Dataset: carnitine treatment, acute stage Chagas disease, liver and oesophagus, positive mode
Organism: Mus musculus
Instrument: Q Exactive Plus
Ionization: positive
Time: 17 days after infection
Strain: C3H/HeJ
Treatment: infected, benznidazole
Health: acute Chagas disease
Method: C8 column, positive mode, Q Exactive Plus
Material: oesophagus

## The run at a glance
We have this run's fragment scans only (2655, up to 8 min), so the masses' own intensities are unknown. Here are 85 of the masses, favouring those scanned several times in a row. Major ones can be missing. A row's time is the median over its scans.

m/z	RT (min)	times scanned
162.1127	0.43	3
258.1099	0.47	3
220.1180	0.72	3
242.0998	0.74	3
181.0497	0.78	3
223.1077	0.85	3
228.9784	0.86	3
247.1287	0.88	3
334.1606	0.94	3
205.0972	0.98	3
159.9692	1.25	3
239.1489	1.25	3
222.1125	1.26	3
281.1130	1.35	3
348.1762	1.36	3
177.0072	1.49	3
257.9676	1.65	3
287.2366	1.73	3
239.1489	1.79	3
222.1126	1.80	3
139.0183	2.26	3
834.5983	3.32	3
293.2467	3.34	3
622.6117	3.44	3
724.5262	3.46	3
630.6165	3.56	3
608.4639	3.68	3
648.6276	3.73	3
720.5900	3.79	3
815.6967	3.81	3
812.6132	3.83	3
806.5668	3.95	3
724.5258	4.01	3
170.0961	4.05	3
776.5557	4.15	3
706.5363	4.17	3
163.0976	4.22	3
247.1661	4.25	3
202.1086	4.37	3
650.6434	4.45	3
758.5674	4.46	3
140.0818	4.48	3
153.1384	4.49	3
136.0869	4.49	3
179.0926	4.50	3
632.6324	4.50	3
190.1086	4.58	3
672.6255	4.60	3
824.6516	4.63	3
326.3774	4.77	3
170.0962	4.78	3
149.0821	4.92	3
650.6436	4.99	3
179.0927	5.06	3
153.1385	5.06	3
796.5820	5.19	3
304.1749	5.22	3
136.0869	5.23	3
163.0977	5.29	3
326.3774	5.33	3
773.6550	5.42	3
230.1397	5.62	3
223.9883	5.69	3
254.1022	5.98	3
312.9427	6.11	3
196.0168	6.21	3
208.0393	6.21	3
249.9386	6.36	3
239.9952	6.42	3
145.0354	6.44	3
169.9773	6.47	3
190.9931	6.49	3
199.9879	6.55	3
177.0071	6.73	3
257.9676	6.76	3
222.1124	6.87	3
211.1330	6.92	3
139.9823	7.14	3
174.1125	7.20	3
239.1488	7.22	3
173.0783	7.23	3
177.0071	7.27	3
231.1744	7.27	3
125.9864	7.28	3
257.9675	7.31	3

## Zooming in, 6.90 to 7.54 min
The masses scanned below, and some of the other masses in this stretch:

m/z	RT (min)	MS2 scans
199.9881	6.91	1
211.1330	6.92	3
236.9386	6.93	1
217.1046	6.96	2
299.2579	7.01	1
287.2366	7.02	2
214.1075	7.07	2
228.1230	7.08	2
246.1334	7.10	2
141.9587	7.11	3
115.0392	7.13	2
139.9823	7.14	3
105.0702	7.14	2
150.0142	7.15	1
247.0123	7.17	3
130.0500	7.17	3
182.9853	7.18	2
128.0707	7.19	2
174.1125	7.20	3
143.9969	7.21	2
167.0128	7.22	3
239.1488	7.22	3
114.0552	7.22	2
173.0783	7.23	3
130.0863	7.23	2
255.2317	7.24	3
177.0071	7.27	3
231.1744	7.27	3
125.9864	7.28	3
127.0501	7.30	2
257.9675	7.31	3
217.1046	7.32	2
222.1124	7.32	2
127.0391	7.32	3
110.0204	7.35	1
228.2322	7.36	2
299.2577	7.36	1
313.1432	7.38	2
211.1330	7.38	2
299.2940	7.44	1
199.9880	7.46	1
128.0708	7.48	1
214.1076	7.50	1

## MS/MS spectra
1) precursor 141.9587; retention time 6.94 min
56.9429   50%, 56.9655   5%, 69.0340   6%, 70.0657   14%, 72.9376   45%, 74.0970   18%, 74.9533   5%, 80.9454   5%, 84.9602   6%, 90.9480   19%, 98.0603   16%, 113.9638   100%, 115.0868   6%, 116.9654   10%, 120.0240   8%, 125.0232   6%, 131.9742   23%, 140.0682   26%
Probably not a sample metabolite as such: iron adduct ion, FeC3H4NO2+.

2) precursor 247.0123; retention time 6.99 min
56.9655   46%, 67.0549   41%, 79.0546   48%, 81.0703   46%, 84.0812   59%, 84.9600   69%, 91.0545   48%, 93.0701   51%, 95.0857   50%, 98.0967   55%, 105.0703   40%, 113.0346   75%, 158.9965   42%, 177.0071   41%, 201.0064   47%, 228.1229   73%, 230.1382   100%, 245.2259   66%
Mass differences fit CH2O2 to 201.0064, C6H10O5 to 84.9600. Fragments with one fitting formula: 113.0346 C4H5N2O2+, 67.0549 C5H7+.

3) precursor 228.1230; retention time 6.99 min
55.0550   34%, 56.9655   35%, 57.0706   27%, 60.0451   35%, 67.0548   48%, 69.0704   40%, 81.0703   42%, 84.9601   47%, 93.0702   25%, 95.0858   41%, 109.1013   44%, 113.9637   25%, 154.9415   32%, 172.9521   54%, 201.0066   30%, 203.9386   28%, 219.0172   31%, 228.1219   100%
Fragments with one fitting formula: 109.1013 C8H13+, 95.0858 C7H11+, 93.0702 C7H9+, 81.0703 C6H9+, 69.0704 C5H9+, 67.0548 C5H7+, 60.0451 C2H6NO+, 57.0706 C4H9+, 55.0550 C4H7+.

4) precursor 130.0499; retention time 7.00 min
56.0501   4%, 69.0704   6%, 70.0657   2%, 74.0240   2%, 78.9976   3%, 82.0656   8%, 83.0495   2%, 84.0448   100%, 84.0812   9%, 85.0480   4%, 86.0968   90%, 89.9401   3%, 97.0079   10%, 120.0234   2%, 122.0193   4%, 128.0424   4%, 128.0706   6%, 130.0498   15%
Likely Pyroglutamic acid, O=C1CCC(C(=O)O)N1 or a close isomer (C5H7NO3, [M+H]+). Class: Carboxylic acids and derivatives.
Possible structures for C5H7NO3 [M+H]+ (probability): Pyroglutamic acid, O=C1CCC(C(=O)O)N1: 0.42; 4-hydroxy-2,3-dihydro-1H-pyrrole-2-carboxylic acid, O=C(O)C1CC(O)=CN1: 0.03; something else: 0.55
Assigned peaks: 56.0501: C3H6N+ (C2H2O3 lost); 84.0448: C4H6NO+ (CH2O2 lost); 130.0498: precursor

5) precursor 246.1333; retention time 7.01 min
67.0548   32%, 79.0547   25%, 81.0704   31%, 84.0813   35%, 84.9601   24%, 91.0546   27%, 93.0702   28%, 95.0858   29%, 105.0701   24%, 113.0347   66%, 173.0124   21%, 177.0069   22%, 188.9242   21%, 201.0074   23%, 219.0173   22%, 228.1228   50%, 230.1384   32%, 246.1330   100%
Ion formula probably C11H20NO5+. This ion alone may not settle the call.
Assigned peaks: 67.0548: C5H7+; 79.0547: C6H7+; 81.0704: C6H9+; 84.0813: C5H10N+; 91.0546: C7H7+; 93.0702: C7H9+; 95.0858: C7H11+; 105.0701: C8H9+; 228.1228: C11H18NO4+ (H2O lost); 246.1330: precursor

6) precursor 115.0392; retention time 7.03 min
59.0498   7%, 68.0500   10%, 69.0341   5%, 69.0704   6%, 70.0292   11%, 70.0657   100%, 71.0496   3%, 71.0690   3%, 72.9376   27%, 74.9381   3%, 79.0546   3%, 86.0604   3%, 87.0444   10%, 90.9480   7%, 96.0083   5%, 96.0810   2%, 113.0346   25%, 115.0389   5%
Mass differences fit CO to 87.0444. Fragments with one fitting formula: 87.0444 C4H7O2+, 70.0292 C3H4NO+, 59.0498 C3H7O+.

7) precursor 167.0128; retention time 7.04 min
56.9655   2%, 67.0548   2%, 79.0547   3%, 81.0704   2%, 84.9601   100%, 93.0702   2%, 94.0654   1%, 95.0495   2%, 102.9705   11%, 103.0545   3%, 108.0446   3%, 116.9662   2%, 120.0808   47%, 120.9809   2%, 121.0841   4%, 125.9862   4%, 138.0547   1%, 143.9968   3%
Probably not a sample metabolite as such: calcium adduct ion, CaC5H7N2O2+.

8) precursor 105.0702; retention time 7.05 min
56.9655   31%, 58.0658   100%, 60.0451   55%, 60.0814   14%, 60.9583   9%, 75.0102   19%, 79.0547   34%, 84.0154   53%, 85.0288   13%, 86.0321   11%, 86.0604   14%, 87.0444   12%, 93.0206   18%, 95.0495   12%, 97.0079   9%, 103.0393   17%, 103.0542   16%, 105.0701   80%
Ion formula probably C8H9+. Possibly formed in the source. Some main peaks are unassigned, so the spectrum may be mixed.

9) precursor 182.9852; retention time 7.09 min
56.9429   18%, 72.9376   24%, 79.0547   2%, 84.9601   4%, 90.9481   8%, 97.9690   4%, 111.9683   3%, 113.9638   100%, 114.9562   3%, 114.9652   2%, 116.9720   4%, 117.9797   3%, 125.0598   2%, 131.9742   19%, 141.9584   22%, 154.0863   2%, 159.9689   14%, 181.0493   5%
Probably not a sample metabolite as such: iron adduct ion, FeC5H7N2O2+.

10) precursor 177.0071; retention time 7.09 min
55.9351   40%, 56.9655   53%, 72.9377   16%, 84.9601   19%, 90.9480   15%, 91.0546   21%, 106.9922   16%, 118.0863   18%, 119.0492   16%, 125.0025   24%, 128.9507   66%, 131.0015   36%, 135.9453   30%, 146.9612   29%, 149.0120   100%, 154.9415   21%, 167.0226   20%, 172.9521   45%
Probably not a sample metabolite as such: iron adduct ion, FeC2H9N4O2+.

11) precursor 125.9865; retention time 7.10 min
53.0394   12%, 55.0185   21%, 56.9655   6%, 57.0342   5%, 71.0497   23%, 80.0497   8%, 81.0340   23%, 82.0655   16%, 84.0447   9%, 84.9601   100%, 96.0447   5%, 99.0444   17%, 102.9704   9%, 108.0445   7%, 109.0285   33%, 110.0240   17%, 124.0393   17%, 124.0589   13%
Not annotated.

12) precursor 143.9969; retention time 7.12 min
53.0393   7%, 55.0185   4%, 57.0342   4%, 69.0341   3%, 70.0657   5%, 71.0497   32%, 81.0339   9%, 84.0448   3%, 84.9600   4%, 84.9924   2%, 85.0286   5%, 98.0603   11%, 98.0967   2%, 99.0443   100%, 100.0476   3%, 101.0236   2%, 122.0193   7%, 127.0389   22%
Fragments with one fitting formula: 81.0339 C5H5O+.

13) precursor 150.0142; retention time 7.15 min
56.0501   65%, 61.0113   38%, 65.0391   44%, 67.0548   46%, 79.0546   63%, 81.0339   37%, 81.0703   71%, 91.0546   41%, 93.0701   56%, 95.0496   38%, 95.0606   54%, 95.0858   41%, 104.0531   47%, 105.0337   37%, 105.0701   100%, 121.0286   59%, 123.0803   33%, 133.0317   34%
Not annotated.

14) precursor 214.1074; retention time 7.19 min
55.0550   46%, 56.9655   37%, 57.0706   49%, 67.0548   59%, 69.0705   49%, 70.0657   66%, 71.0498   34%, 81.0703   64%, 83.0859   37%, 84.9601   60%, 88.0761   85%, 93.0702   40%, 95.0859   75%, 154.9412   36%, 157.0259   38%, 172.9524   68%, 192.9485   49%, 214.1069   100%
Composition C10H16NO4+; not identified further.
Assigned peaks: 55.0550: C4H7+; 57.0706: C4H9+; 67.0548: C5H7+; 69.0705: C5H9+; 71.0498: C4H7O+; 81.0703: C6H9+; 83.0859: C6H11+; 93.0702: C7H9+; 95.0859: C7H11+; 214.1069: precursor

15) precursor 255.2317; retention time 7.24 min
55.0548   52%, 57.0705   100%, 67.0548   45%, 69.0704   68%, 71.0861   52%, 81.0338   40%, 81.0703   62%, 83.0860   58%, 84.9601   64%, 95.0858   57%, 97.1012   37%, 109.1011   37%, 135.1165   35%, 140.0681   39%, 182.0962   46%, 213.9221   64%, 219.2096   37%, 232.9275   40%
Composition C16H31O2+; not identified further.
Assigned peaks: 55.0548: C4H7+; 57.0705: C4H9+; 67.0548: C5H7+; 69.0704: C5H9+; 71.0861: C5H11+; 81.0338: C5H5O+; 81.0703: C6H9+; 83.0860: C6H11+; 95.0858: C7H11+; 97.1012: C7H13+; 109.1011: C8H13+; 135.1165: C10H15+

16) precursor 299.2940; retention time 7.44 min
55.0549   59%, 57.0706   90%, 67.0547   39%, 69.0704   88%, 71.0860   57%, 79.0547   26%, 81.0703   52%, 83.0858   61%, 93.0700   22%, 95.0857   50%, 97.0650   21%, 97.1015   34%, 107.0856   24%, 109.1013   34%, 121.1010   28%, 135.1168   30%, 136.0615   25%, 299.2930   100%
Tentative formulas, best first: C19H39O2+, score 0.88. If right, neutral C19H38O2, [M+H]+. If C19H39O2+: peaks explained: 135.1168 C10H15+, 121.1010 C9H13+, 109.1013 C8H13+, 107.0856 C8H11+, 97.1015 C7H13+, 97.0650 C6H9O+, 95.0857 C7H11+, 93.0700 C7H9+, 83.0858 C6H11+, 81.0703 C6H9+, 79.0547 C6H7+, 71.0860 C5H11+, 69.0704 C5H9+, 67.0547 C5H7+, 57.0706 C4H9+, 55.0549 C4H7+.

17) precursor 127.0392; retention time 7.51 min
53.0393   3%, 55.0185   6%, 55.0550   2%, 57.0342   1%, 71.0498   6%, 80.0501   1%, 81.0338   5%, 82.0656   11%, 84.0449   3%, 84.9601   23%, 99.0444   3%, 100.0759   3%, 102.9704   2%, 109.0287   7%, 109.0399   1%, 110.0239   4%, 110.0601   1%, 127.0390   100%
Ion formula probably C6H7O3+.

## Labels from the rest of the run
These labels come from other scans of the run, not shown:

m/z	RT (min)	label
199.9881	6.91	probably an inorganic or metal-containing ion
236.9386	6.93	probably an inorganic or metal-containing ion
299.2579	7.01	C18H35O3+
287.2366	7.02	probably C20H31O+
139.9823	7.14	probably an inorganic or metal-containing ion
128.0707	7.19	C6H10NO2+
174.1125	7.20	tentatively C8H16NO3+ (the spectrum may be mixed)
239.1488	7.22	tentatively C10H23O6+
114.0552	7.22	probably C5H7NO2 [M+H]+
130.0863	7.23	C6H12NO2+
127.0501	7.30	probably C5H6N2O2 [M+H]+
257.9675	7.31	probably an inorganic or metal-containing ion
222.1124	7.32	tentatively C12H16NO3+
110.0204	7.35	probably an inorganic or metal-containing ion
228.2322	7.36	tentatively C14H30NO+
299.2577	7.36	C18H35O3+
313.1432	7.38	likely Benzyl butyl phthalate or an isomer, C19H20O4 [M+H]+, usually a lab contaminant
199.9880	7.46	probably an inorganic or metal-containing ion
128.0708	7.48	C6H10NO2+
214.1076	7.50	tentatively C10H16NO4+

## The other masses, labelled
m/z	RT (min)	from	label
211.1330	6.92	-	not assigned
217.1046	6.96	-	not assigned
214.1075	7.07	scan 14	C10H16NO4+
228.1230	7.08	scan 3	not assigned
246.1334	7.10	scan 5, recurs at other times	tentatively C11H20NO5+ (perhaps background, or a peak's tail)
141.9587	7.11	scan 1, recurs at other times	probably an iron adduct ion (perhaps background, or a peak's tail)
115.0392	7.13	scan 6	not assigned
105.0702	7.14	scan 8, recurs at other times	tentatively C8H9+ (the spectrum may be mixed) (perhaps background, or a peak's tail)
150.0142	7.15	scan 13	not assigned
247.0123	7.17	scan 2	not assigned
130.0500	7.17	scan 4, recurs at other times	likely Pyroglutamic acid or an isomer, C5H7NO3 [M+H]+ (perhaps background, or a peak's tail)
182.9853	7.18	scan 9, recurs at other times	probably an iron adduct ion (perhaps background, or a peak's tail)
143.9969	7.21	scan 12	not assigned
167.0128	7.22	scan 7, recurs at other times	probably a calcium adduct ion (perhaps background, or a peak's tail)
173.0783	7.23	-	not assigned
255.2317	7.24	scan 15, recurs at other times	C16H31O2+ (perhaps background, or a peak's tail)
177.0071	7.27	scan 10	probably an iron adduct ion
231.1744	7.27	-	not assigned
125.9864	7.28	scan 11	not assigned
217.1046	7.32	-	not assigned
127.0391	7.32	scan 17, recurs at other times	tentatively C6H7O3+ (perhaps background, or a peak's tail)
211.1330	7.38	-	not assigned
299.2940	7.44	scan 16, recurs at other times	not assigned (perhaps background, or a peak's tail)